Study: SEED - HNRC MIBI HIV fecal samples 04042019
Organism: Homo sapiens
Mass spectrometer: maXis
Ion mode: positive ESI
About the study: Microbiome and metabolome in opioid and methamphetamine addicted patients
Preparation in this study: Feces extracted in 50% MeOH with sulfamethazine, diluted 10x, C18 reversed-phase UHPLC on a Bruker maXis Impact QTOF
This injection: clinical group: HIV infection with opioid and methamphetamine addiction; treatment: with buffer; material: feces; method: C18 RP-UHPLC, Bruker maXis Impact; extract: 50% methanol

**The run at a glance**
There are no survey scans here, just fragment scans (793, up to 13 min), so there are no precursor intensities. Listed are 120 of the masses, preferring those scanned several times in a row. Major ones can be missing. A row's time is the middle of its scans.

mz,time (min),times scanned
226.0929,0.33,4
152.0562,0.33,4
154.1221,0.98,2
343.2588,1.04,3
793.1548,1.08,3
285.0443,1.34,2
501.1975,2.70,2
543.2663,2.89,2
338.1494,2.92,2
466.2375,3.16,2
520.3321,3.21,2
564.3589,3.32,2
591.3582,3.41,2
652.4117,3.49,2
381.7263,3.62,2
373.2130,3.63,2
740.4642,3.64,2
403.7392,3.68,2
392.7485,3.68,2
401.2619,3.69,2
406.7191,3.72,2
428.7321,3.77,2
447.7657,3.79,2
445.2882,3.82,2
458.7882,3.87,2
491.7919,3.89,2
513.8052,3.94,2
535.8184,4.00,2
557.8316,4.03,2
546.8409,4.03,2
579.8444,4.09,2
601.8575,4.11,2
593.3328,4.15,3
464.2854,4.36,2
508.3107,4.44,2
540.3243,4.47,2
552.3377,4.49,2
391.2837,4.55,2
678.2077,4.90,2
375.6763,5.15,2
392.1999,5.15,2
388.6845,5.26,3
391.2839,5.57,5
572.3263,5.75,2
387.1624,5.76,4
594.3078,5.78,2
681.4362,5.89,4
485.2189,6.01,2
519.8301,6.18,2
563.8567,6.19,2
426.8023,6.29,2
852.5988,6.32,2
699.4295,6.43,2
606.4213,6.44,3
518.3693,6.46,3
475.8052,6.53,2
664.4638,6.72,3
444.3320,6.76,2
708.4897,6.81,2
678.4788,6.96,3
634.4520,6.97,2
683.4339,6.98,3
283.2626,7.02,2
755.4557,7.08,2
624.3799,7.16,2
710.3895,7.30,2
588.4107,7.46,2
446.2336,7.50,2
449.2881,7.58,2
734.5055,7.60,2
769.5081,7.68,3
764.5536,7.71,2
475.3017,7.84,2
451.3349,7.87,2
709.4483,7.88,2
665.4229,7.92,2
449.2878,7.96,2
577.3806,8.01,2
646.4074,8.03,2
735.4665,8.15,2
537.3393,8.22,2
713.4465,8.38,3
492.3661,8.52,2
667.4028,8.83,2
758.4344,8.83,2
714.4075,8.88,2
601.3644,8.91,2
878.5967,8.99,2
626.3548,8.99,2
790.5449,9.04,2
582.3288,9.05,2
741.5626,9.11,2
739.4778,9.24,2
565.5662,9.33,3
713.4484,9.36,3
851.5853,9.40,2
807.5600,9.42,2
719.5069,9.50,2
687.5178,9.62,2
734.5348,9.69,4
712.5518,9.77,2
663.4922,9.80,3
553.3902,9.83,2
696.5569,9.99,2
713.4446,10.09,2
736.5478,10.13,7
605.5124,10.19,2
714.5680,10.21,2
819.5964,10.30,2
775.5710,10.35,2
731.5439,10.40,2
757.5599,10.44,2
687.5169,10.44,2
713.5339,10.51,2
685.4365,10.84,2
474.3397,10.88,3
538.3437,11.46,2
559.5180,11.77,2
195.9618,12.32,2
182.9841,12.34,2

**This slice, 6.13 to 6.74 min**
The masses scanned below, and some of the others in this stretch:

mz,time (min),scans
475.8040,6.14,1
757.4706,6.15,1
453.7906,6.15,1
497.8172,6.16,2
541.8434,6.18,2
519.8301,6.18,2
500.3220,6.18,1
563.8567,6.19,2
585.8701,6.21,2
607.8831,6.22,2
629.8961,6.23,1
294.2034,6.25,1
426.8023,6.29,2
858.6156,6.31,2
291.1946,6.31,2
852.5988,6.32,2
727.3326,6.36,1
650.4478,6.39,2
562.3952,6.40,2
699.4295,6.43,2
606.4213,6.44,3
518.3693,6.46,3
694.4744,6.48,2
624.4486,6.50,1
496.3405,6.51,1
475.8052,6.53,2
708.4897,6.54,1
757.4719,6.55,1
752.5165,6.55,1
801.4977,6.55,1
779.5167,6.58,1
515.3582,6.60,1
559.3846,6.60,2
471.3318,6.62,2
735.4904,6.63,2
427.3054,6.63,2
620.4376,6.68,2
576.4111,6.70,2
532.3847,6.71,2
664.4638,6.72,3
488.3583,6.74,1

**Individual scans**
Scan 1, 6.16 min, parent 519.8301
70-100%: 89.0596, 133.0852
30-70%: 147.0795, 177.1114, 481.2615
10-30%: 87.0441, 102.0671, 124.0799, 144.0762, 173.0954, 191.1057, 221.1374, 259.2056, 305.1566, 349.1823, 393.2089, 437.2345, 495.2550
By mass alone: 144.0762 C5H10N3O2+, 133.0852 C6H13O3+, 89.0596 C4H9O2+, 87.0441 C4H7O2+.

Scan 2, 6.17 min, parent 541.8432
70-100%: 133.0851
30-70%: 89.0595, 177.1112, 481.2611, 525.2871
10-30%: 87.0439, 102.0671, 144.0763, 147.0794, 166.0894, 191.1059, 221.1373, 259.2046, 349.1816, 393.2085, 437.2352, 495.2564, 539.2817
By mass alone: 144.0763 C5H10N3O2+, 133.0851 C6H13O3+, 89.0595 C4H9O2+, 87.0439 C4H7O2+.

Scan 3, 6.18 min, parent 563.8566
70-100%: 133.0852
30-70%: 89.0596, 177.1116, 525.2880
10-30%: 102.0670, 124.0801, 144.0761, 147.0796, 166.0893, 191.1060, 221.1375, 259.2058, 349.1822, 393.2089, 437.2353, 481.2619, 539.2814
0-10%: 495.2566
By mass alone: 144.0761 C5H10N3O2+, 133.0852 C6H13O3+, 89.0596 C4H9O2+.

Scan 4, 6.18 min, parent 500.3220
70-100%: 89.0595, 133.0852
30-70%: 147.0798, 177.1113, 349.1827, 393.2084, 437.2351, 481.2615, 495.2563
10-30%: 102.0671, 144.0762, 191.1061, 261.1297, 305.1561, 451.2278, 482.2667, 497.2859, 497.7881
By mass alone: 144.0762 C5H10N3O2+, 133.0852 C6H13O3+, 89.0595 C4H9O2+.

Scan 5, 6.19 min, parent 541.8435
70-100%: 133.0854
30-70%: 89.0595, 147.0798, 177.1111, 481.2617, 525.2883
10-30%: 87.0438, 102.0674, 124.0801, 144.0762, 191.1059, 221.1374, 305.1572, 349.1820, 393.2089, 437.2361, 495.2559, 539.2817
By mass alone: 144.0762 C5H10N3O2+, 133.0854 C6H13O3+, 89.0595 C4H9O2+, 87.0438 C4H7O2+.

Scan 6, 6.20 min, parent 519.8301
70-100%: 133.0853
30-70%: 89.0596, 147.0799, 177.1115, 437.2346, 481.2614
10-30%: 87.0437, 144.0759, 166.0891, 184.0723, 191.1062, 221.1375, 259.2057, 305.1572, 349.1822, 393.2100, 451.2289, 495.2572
By mass alone: 144.0759 C5H10N3O2+, 133.0853 C6H13O3+, 89.0596 C4H9O2+, 87.0437 C4H7O2+.

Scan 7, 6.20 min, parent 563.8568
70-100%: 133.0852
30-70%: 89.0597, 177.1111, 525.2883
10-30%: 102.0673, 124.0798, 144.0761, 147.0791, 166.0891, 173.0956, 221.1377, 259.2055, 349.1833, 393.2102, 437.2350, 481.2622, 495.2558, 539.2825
By mass alone: 144.0761 C5H10N3O2+, 133.0852 C6H13O3+, 89.0597 C4H9O2+.

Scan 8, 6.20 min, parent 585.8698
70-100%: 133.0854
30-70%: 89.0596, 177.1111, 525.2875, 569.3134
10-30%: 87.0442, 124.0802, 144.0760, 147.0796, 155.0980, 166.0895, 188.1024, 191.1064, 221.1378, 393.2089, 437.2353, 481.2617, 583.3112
By mass alone: 144.0760 C5H10N3O2+, 133.0854 C6H13O3+, 89.0596 C4H9O2+, 87.0442 C4H7O2+.

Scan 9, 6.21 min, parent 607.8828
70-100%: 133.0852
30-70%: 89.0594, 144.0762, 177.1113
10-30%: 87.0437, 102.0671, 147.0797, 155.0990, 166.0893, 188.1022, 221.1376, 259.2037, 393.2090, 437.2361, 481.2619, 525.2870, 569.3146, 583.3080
By mass alone: 144.0762 C5H10N3O2+, 133.0852 C6H13O3+, 89.0594 C4H9O2+, 87.0437 C4H7O2+.

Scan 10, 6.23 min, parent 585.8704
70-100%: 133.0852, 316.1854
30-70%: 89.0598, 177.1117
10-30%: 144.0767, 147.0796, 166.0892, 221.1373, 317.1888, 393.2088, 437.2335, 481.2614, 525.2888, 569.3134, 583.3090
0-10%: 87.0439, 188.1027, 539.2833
By mass alone: 133.0852 C6H13O3+, 89.0598 C4H9O2+, 87.0439 C4H7O2+.

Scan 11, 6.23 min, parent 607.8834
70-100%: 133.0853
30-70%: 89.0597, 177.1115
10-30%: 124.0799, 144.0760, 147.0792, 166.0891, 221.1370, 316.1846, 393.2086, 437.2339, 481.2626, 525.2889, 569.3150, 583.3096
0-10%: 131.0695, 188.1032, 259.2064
By mass alone: 144.0760 C5H10N3O2+, 133.0853 C6H13O3+, 131.0695 C6H11O3+, 89.0597 C4H9O2+.

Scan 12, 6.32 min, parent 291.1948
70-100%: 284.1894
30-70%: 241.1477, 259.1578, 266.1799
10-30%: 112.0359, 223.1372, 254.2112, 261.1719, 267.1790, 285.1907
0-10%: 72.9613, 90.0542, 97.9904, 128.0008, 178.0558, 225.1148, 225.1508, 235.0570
By mass alone: 90.0542 C3H8NO2+.

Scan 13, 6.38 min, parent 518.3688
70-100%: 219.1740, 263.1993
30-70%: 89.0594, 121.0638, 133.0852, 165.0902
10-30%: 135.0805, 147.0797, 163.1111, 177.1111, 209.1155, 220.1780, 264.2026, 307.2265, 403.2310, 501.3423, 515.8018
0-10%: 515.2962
Ion C27H52NO8+, likely [M+NH4]+ of C27H48O8; structure open.
Fragment ions:
- m/z 501.3423 C27H49O8+ loss of NH3
- m/z 403.2310 C20H35O8+
- m/z 263.1993 C17H27O2+
- m/z 219.1740 C15H23O+
- m/z 209.1155 C12H17O3+
- m/z 165.0902 C10H13O2+
- m/z 163.1111 C11H15O+
- m/z 147.0797 C10H11O+
- m/z 135.0805 C9H11O+
- m/z 121.0638 C8H9O+

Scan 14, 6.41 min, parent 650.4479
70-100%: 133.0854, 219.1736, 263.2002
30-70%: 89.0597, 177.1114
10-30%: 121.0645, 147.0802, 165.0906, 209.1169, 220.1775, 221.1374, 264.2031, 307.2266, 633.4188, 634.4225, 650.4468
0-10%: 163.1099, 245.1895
[M+NH4]+ of C33H60O11; a weak lead is CCCCCCCCOc1ccc(COCCOCCOCCOCCOCCOCCOCCOCCOCCO)cc1 or something close to it. Likely class: Benzene and substituted derivatives.
Fragment ions:
- m/z 650.4468 C33H64NO11+ (precursor)
- m/z 633.4188 C33H61O11+ loss of NH3
- m/z 307.2266 C19H31O3+
- m/z 263.2002 C17H27O2+
- m/z 245.1895 C17H25O+
- m/z 221.1374 C10H21O5+
- m/z 219.1736 C15H23O+
- m/z 209.1169 C12H17O3+
- m/z 177.1114 C8H17O4+
- m/z 165.0906 C10H13O2+
- m/z 147.0802 C10H11O+
- m/z 133.0854 C6H13O3+
- m/z 121.0645 C8H9O+
- m/z 89.0597 C4H9O2+

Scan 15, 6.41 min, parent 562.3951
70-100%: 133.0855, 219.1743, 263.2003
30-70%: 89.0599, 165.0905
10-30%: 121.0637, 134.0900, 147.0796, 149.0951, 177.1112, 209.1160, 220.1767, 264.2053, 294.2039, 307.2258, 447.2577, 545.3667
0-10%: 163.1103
Ion C29H56NO9+, likely [M+NH4]+ of C29H52O9; structure open. Likely class: Benzene and substituted derivatives.
Fragment ions:
- m/z 545.3667 C29H53O9+ loss of NH3
- m/z 447.2577 C22H39O9+
- m/z 307.2258 C19H31O3+
- m/z 263.2003 C17H27O2+
- m/z 219.1743 C15H23O+
- m/z 209.1160 C12H17O3+
- m/z 177.1112 C8H17O4+
- m/z 165.0905 C10H13O2+
- m/z 163.1103 C11H15O+
- m/z 149.0951 C10H13O+
- m/z 147.0796 C10H11O+
- m/z 133.0855 C6H13O3+
- m/z 121.0637 C8H9O+
- m/z 89.0599 C4H9O2+

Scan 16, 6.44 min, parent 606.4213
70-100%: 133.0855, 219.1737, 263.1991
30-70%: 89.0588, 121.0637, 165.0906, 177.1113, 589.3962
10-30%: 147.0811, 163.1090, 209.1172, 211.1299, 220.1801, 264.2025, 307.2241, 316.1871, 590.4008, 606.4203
Ion C31H60NO10+, likely [M+NH4]+ of C31H56O10; structure open.
Possible structures for C31H56O10 [M+NH4]+ (probability):
- CCCCCCCc1ccc(OCCOCCOCCOCCOCCOCCOCCOCCOCCO)cc1 (in silico): 0.11
- CC(C)CC(C)(C)c1ccc(OCCOCCOCCOCCOCCOCCOCCOCCOCCO)cc1 (in silico): 0.06
- other: 0.83
Fragment ions:
- m/z 606.4203 C31H60NO10+ (precursor)
- m/z 263.1991 C17H27O2+
- m/z 219.1737 C15H23O+
- m/z 209.1172 C12H17O3+
- m/z 177.1113 C8H17O4+
- m/z 165.0906 C10H13O2+
- m/z 133.0855 C6H13O3+
- m/z 121.0637 C8H9O+
- m/z 89.0588 C4H9O2+

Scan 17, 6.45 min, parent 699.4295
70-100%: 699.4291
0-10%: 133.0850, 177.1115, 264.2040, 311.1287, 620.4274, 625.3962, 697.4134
Best ion formula, uncertain: C35H64NaO12+. This ion alone may not settle the call.

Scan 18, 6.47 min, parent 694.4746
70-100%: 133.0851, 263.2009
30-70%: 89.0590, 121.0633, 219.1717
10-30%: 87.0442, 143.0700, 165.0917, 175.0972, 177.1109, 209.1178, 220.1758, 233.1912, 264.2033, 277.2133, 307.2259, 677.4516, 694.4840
By mass alone: 143.0700 C7H11O3+, 133.0851 C6H13O3+, 89.0590 C4H9O2+, 87.0442 C4H7O2+.

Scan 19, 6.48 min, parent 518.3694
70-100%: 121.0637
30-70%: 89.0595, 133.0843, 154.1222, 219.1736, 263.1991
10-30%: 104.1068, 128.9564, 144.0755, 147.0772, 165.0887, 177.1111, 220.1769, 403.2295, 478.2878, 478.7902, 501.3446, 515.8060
Ion formula C27H52NO8+; adduct and structure open. Likely class: Benzene and substituted derivatives. A better scan would help confirm this.
Fragment ions:
- m/z 403.2295 C20H35O8+
- m/z 263.1991 C17H27O2+
- m/z 219.1736 C15H23O+
- m/z 154.1222 C9H16NO+
- m/z 121.0637 C8H9O+

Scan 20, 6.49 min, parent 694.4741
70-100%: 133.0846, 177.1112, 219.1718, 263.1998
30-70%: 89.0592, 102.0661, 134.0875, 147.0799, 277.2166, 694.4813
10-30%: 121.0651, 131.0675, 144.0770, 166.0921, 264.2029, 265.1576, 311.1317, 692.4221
Ion C35H68NO12+, likely [M+NH4]+ of C35H64O12; structure open. A better scan would help confirm this.
Fragment ions:
- m/z 311.1317 C12H23O9+
- m/z 265.1576 C19H21O+
- m/z 263.1998 C17H27O2+
- m/z 177.1112 C8H17O4+
- m/z 147.0799 C10H11O+
- m/z 133.0846 C6H13O3+
- m/z 121.0651 C8H9O+
- m/z 89.0592 C4H9O2+

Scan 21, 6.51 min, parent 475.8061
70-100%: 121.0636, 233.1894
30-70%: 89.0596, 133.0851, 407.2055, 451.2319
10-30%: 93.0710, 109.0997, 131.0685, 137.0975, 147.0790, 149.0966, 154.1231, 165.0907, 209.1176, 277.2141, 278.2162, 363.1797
By mass alone: 165.0907 C10H13O2+, 133.0851 C6H13O3+, 89.0596 C4H9O2+.

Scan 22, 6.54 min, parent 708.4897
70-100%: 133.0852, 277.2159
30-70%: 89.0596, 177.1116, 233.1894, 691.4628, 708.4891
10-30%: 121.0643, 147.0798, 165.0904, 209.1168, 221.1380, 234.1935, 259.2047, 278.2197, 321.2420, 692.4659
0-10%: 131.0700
Ion C36H70NO12+, likely [M+NH4]+ of C36H66O12; structure open.
Possible structures for C36H66O12 [M+NH4]+ (probability):
- Octoxynol-11, CC(C)(C)CC(C)(C)c1ccc(OCCOCCOCCOCCOCCOCCOCCOCCOCCOCCOCCO)cc1: 0.41
- CCCCCCCCc1ccc(OCCOCCOCCOCCOCCOCCOCCOCCOCCOCCOCCO)cc1: 0.20
- other: 0.39
Fragment ions:
- m/z 708.4891 C36H70NO12+ (precursor)
- m/z 691.4628 C36H67O12+ loss of NH3
- m/z 321.2420 C20H33O3+
- m/z 277.2159 C18H29O2+
- m/z 259.2047 C18H27O+
- m/z 233.1894 C16H25O+
- m/z 221.1380 C10H21O5+
- m/z 209.1168 C12H17O3+
- m/z 177.1116 C8H17O4+
- m/z 165.0904 C10H13O2+
- m/z 147.0798 C10H11O+
- m/z 133.0852 C6H13O3+
- m/z 131.0700 C6H11O3+
- m/z 121.0643 C8H9O+
- m/z 89.0596 C4H9O2+

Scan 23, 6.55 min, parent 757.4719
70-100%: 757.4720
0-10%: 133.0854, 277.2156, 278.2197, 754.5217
Ion C38H70NaO13+, likely [M+Na]+ of C38H70O13; structure open. This ion alone may not settle the call.
Fragment ions:
- m/z 757.4720 C38H70NaO13+ (precursor)
- m/z 277.2156 C18H29O2+
- m/z 133.0854 C6H13O3+

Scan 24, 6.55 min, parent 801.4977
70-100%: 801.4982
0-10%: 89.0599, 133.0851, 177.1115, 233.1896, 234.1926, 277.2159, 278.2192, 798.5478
Best ion formula, uncertain: C40H74NaO14+. This ion alone may not settle the call.
Fragment ions:
- m/z 801.4982 C40H74NaO14+ (precursor)
- m/z 277.2159 C18H29O2+
- m/z 233.1896 C16H25O+
- m/z 177.1115 C8H17O4+
- m/z 133.0851 C6H13O3+
- m/z 89.0599 C4H9O2+

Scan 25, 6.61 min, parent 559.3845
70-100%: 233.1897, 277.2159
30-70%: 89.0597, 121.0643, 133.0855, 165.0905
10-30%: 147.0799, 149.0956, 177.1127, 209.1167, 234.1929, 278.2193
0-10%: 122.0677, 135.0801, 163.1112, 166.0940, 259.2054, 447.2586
Ion C30H55O9+, likely [M+H]+ of C30H54O9; structure open.
Possible structures for C30H54O9 [M+H]+ (probability):
- Anapoe-X-114, CC(C)(C)CC(C)(C)c1ccc(OCCOCCOCCOCCOCCOCCOCCOCCO)cc1: 0.38
- CCCCCCCCc1ccc(OCCOCCOCCOCCOCCOCCOCCOCCO)cc1: 0.15
- other: 0.47
Fragment ions:
- m/z 447.2586 C22H39O9+
- m/z 277.2159 C18H29O2+
- m/z 259.2054 C18H27O+
- m/z 233.1897 C16H25O+
- m/z 209.1167 C12H17O3+
- m/z 165.0905 C10H13O2+
- m/z 163.1112 C11H15O+
- m/z 149.0956 C10H13O+
- m/z 147.0799 C10H11O+
- m/z 135.0801 C9H11O+
- m/z 133.0855 C6H13O3+
- m/z 121.0643 C8H9O+
- m/z 89.0597 C4H9O2+

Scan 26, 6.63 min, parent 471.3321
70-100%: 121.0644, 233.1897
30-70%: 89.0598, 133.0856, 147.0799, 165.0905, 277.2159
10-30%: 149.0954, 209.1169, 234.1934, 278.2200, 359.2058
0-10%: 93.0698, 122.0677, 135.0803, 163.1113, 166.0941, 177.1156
[M+H]+ of C26H46O7; best candidate, uncertain: CC(C)(C)CC(C)(C)c1ccc(OCCOCCOCCOCCOCCOCCO)cc1. Likely class: Benzene and substituted derivatives.
Possible structures for C26H46O7 [M+H]+ (probability):
- CC(C)(C)CC(C)(C)c1ccc(OCCOCCOCCOCCOCCOCCO)cc1: 0.64
- other: 0.36
Fragment ions:
- m/z 359.2058 C18H31O7+
- m/z 277.2159 C18H29O2+
- m/z 233.1897 C16H25O+
- m/z 209.1169 C12H17O3+
- m/z 165.0905 C10H13O2+
- m/z 163.1113 C11H15O+
- m/z 149.0954 C10H13O+
- m/z 147.0799 C10H11O+
- m/z 135.0803 C9H11O+
- m/z 121.0644 C8H9O+
- m/z 93.0698 C7H9+

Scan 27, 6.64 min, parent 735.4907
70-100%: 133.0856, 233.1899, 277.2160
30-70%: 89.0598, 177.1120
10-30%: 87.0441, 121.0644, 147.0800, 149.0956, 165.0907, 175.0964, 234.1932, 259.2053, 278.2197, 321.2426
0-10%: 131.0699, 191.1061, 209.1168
Comes out with scan 23, and the two masses fit one molecule, C38H70O13, as [M+Na]+ there and [M+H]+ here. [M+H]+ of C38H70O13; a weak lead is CCCCCCCCc1ccc(OCCOCCOCCOCCOCCOCCOCCOCCOCCOCCOCCOCCO)cc1 or something close to it.
Fragment ions:
- m/z 277.2160 C18H29O2+
- m/z 259.2053 C18H27O+
- m/z 233.1899 C16H25O+
- m/z 209.1168 C12H17O3+
- m/z 191.1061 C12H15O2+
- m/z 177.1120 C8H17O4+
- m/z 175.0964 C8H15O4+
- m/z 165.0907 C10H13O2+
- m/z 149.0956 C10H13O+
- m/z 147.0800 C10H11O+
- m/z 133.0856 C6H13O3+
- m/z 131.0699 C6H11O3+
- m/z 121.0644 C8H9O+
- m/z 89.0598 C4H9O2+
- m/z 87.0441 C4H7O2+

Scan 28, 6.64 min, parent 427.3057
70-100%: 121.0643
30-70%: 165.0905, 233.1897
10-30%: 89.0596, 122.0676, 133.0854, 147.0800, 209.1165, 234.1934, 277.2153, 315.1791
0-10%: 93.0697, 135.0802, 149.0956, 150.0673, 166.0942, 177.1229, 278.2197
[M+H]+ of C24H42O6; best candidate, uncertain: CC(C)(C)CC(C)(C)c1ccc(OCCOCCOCCOCCOCCO)cc1. Likely class: Benzene and substituted derivatives.
Possible structures for C24H42O6 [M+H]+ (probability):
- CC(C)(C)CC(C)(C)c1ccc(OCCOCCOCCOCCOCCO)cc1: 0.65
- CCCCCC(C)(C)c1ccc(OCCOCCOCCOCCOCCO)cc1: 0.04
- other: 0.31
Fragment ions:
- m/z 315.1791 C16H27O6+
- m/z 277.2153 C18H29O2+
- m/z 233.1897 C16H25O+
- m/z 209.1165 C12H17O3+
- m/z 165.0905 C10H13O2+
- m/z 149.0956 C10H13O+
- m/z 147.0800 C10H11O+
- m/z 135.0802 C9H11O+
- m/z 121.0643 C8H9O+
- m/z 93.0697 C7H9+

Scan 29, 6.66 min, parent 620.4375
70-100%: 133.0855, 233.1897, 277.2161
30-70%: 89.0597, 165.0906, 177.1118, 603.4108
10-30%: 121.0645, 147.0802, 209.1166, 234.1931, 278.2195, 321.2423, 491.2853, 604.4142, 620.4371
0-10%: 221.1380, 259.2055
Ion C32H62NO10+, likely [M+NH4]+ of C32H58O10; structure open. Likely class: Benzene and substituted derivatives.
Possible structures for C32H58O10 [M+NH4]+ (probability):
- Igepal CA, CC(C)(C)CC(C)(C)c1ccc(OCCOCCOCCOCCOCCOCCOCCOCCOCCO)cc1: 0.44
- CCCCCCCCc1ccc(OCCOCCOCCOCCOCCOCCOCCOCCOCCO)cc1: 0.14
- other: 0.42
Fragment ions:
- m/z 620.4371 C32H62NO10+ (precursor)
- m/z 321.2423 C20H33O3+
- m/z 277.2161 C18H29O2+
- m/z 259.2055 C18H27O+
- m/z 233.1897 C16H25O+
- m/z 221.1380 C10H21O5+
- m/z 209.1166 C12H17O3+
- m/z 177.1118 C8H17O4+
- m/z 165.0906 C10H13O2+
- m/z 147.0802 C10H11O+
- m/z 133.0855 C6H13O3+
- m/z 121.0645 C8H9O+
- m/z 89.0597 C4H9O2+

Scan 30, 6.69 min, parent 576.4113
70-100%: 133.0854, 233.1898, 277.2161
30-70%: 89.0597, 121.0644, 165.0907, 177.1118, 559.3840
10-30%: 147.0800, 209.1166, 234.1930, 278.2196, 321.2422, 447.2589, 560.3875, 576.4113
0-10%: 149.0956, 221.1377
[M+NH4]+ of C30H54O9; best candidate, uncertain: Anapoe-X-114, CC(C)(C)CC(C)(C)c1ccc(OCCOCCOCCOCCOCCOCCOCCOCCO)cc1. Likely class: Benzene and substituted derivatives.
Possible structures for C30H54O9 [M+NH4]+ (probability):
- Anapoe-X-114, CC(C)(C)CC(C)(C)c1ccc(OCCOCCOCCOCCOCCOCCOCCOCCO)cc1: 0.59
- other: 0.41
Fragment ions:
- m/z 576.4113 C30H58NO9+ (precursor)
- m/z 559.3840 C30H55O9+ loss of NH3
- m/z 447.2589 C22H39O9+
- m/z 277.2161 C18H29O2+
- m/z 233.1898 C16H25O+
- m/z 221.1377 C10H21O5+
- m/z 209.1166 C12H17O3+
- m/z 177.1118 C8H17O4+
- m/z 165.0907 C10H13O2+
- m/z 149.0956 C10H13O+
- m/z 147.0800 C10H11O+
- m/z 133.0854 C6H13O3+
- m/z 121.0644 C8H9O+
- m/z 89.0597 C4H9O2+

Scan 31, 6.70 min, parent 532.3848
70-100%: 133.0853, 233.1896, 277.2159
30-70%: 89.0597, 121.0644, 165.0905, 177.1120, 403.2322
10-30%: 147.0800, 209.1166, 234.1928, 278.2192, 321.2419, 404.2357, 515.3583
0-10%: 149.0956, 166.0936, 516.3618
Likely CC(C)(C)CC(C)(C)c1ccc(OCCOCCOCCOCCOCCOCCOCCO)cc1 (C28H50O8, [M+NH4]+). Likely class: Benzene and substituted derivatives.
Possible structures for C28H50O8 [M+NH4]+ (probability):
- CC(C)(C)CC(C)(C)c1ccc(OCCOCCOCCOCCOCCOCCOCCO)cc1: 0.76
- other: 0.24
Fragment ions:
- m/z 403.2322 C20H35O8+ (piece *c1ccc(OCCOCCOCCOCCOCCOCCOCCO)cc1)
- m/z 277.2159 C18H29O2+ (piece *CCOCCOc1ccc(C(C)(C)CC(C)(C)C)cc1)
- m/z 233.1896 C16H25O+ (piece *CCOc1ccc(C(C)(C)CC(C)(C)C)cc1)
- m/z 209.1166 C12H17O3+
- m/z 165.0905 C10H13O2+
- m/z 149.0956 C10H13O+
- m/z 147.0800 C10H11O+
- m/z 121.0644 C8H9O+

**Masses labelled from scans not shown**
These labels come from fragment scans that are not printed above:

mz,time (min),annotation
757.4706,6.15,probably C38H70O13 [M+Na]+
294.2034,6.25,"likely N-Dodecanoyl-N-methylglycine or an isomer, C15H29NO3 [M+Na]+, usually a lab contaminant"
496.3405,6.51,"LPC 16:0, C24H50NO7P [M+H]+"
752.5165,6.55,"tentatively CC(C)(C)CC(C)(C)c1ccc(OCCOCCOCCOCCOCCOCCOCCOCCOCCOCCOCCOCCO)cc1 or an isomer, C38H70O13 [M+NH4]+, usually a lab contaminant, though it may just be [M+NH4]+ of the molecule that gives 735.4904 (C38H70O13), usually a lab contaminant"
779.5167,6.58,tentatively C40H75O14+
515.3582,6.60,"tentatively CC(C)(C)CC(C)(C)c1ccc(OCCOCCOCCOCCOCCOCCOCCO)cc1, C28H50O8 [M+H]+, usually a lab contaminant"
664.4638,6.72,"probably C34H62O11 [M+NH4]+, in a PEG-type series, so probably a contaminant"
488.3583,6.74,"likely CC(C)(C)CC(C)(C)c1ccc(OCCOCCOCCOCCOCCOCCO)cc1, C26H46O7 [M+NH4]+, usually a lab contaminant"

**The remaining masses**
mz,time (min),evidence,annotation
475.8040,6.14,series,"probably a PEG-type polymer or detergent, in a series 44.026 Da apart in neutral mass"
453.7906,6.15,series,"probably a PEG-type polymer or detergent, in a series 44.026 Da apart in neutral mass"
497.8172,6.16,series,"probably a PEG-type polymer or detergent, in a series 44.026 Da apart in neutral mass"
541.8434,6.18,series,"probably a PEG-type polymer or detergent, in a series 44.026 Da apart in neutral mass"
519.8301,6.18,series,"probably a PEG-type polymer or detergent, in a series 44.026 Da apart in neutral mass"
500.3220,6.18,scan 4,unassigned
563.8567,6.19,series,"probably a PEG-type polymer or detergent, in a series 44.026 Da apart in neutral mass"
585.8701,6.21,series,"probably a PEG-type polymer or detergent, in a series 44.026 Da apart in neutral mass"
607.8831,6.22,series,"probably a PEG-type polymer or detergent, in a series 44.026 Da apart in neutral mass"
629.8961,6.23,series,"probably a PEG-type polymer or detergent, in a series 44.026 Da apart in neutral mass"
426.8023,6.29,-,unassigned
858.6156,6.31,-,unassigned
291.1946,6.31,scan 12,unassigned
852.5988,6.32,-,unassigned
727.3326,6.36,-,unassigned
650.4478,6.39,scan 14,"tentatively CCCCCCCCOc1ccc(COCCOCCOCCOCCOCCOCCOCCOCCOCCO)cc1 or an isomer, C33H60O11 [M+NH4]+, usually a lab contaminant"
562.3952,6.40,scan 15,"probably C29H52O9 [M+NH4]+, in a PEG-type series, so probably a contaminant"
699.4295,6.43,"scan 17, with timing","probably [M+Na]+ of the molecule that gives 694.4744 (C35H64O12), in a PEG-type series, so probably a contaminant"
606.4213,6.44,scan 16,"probably C31H56O10 [M+NH4]+, in a PEG-type series, so probably a contaminant"
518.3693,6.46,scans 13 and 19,"probably C27H48O8 [M+NH4]+, in a PEG-type series, so probably a contaminant"
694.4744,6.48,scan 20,"probably C35H64O12 [M+NH4]+, in a PEG-type series, so probably a contaminant"
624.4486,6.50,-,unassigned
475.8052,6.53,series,"probably a PEG-type polymer or detergent, in a series 44.026 Da apart in neutral mass"
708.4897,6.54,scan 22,"probably C36H66O12 [M+NH4]+, in a PEG-type series, so probably a contaminant"
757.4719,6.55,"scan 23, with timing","probably [M+Na]+ of the molecule that gives 735.4904 (C38H70O13), usually a lab contaminant"
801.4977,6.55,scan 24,tentatively C40H74NaO14+
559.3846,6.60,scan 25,probably C30H54O9 [M+H]+
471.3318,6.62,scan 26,"tentatively CC(C)(C)CC(C)(C)c1ccc(OCCOCCOCCOCCOCCOCCO)cc1, C26H46O7 [M+H]+, usually a lab contaminant"
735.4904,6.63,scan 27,"tentatively CCCCCCCCc1ccc(OCCOCCOCCOCCOCCOCCOCCOCCOCCOCCOCCOCCO)cc1 or an isomer, C38H70O13 [M+H]+, usually a lab contaminant"
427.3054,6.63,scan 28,"tentatively CC(C)(C)CC(C)(C)c1ccc(OCCOCCOCCOCCOCCO)cc1, C24H42O6 [M+H]+, usually a lab contaminant"
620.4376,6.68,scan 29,"probably C32H58O10 [M+NH4]+, in a PEG-type series, so probably a contaminant"
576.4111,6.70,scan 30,"tentatively Anapoe-X-114, C30H54O9 [M+NH4]+, usually a lab contaminant"
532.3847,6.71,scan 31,"likely CC(C)(C)CC(C)(C)c1ccc(OCCOCCOCCOCCOCCOCCOCCO)cc1, C28H50O8 [M+NH4]+, usually a lab contaminant"

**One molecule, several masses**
- At 6.48 min, 2 masses probably come from one molecule, C35H64O12, in a PEG-type series, so probably a contaminant: 694.4744 [M+NH4]+ and 699.4295 [M+Na]+.
- At 6.63 min, 2 masses probably come from one molecule, tentatively CCCCCCCCc1ccc(OCCOCCOCCOCCOCCOCCOCCOCCOCCOCCOCCOCCO)cc1 or an isomer (C38H70O13), usually a lab contaminant: 735.4904 [M+H]+ and 757.4719 [M+Na]+.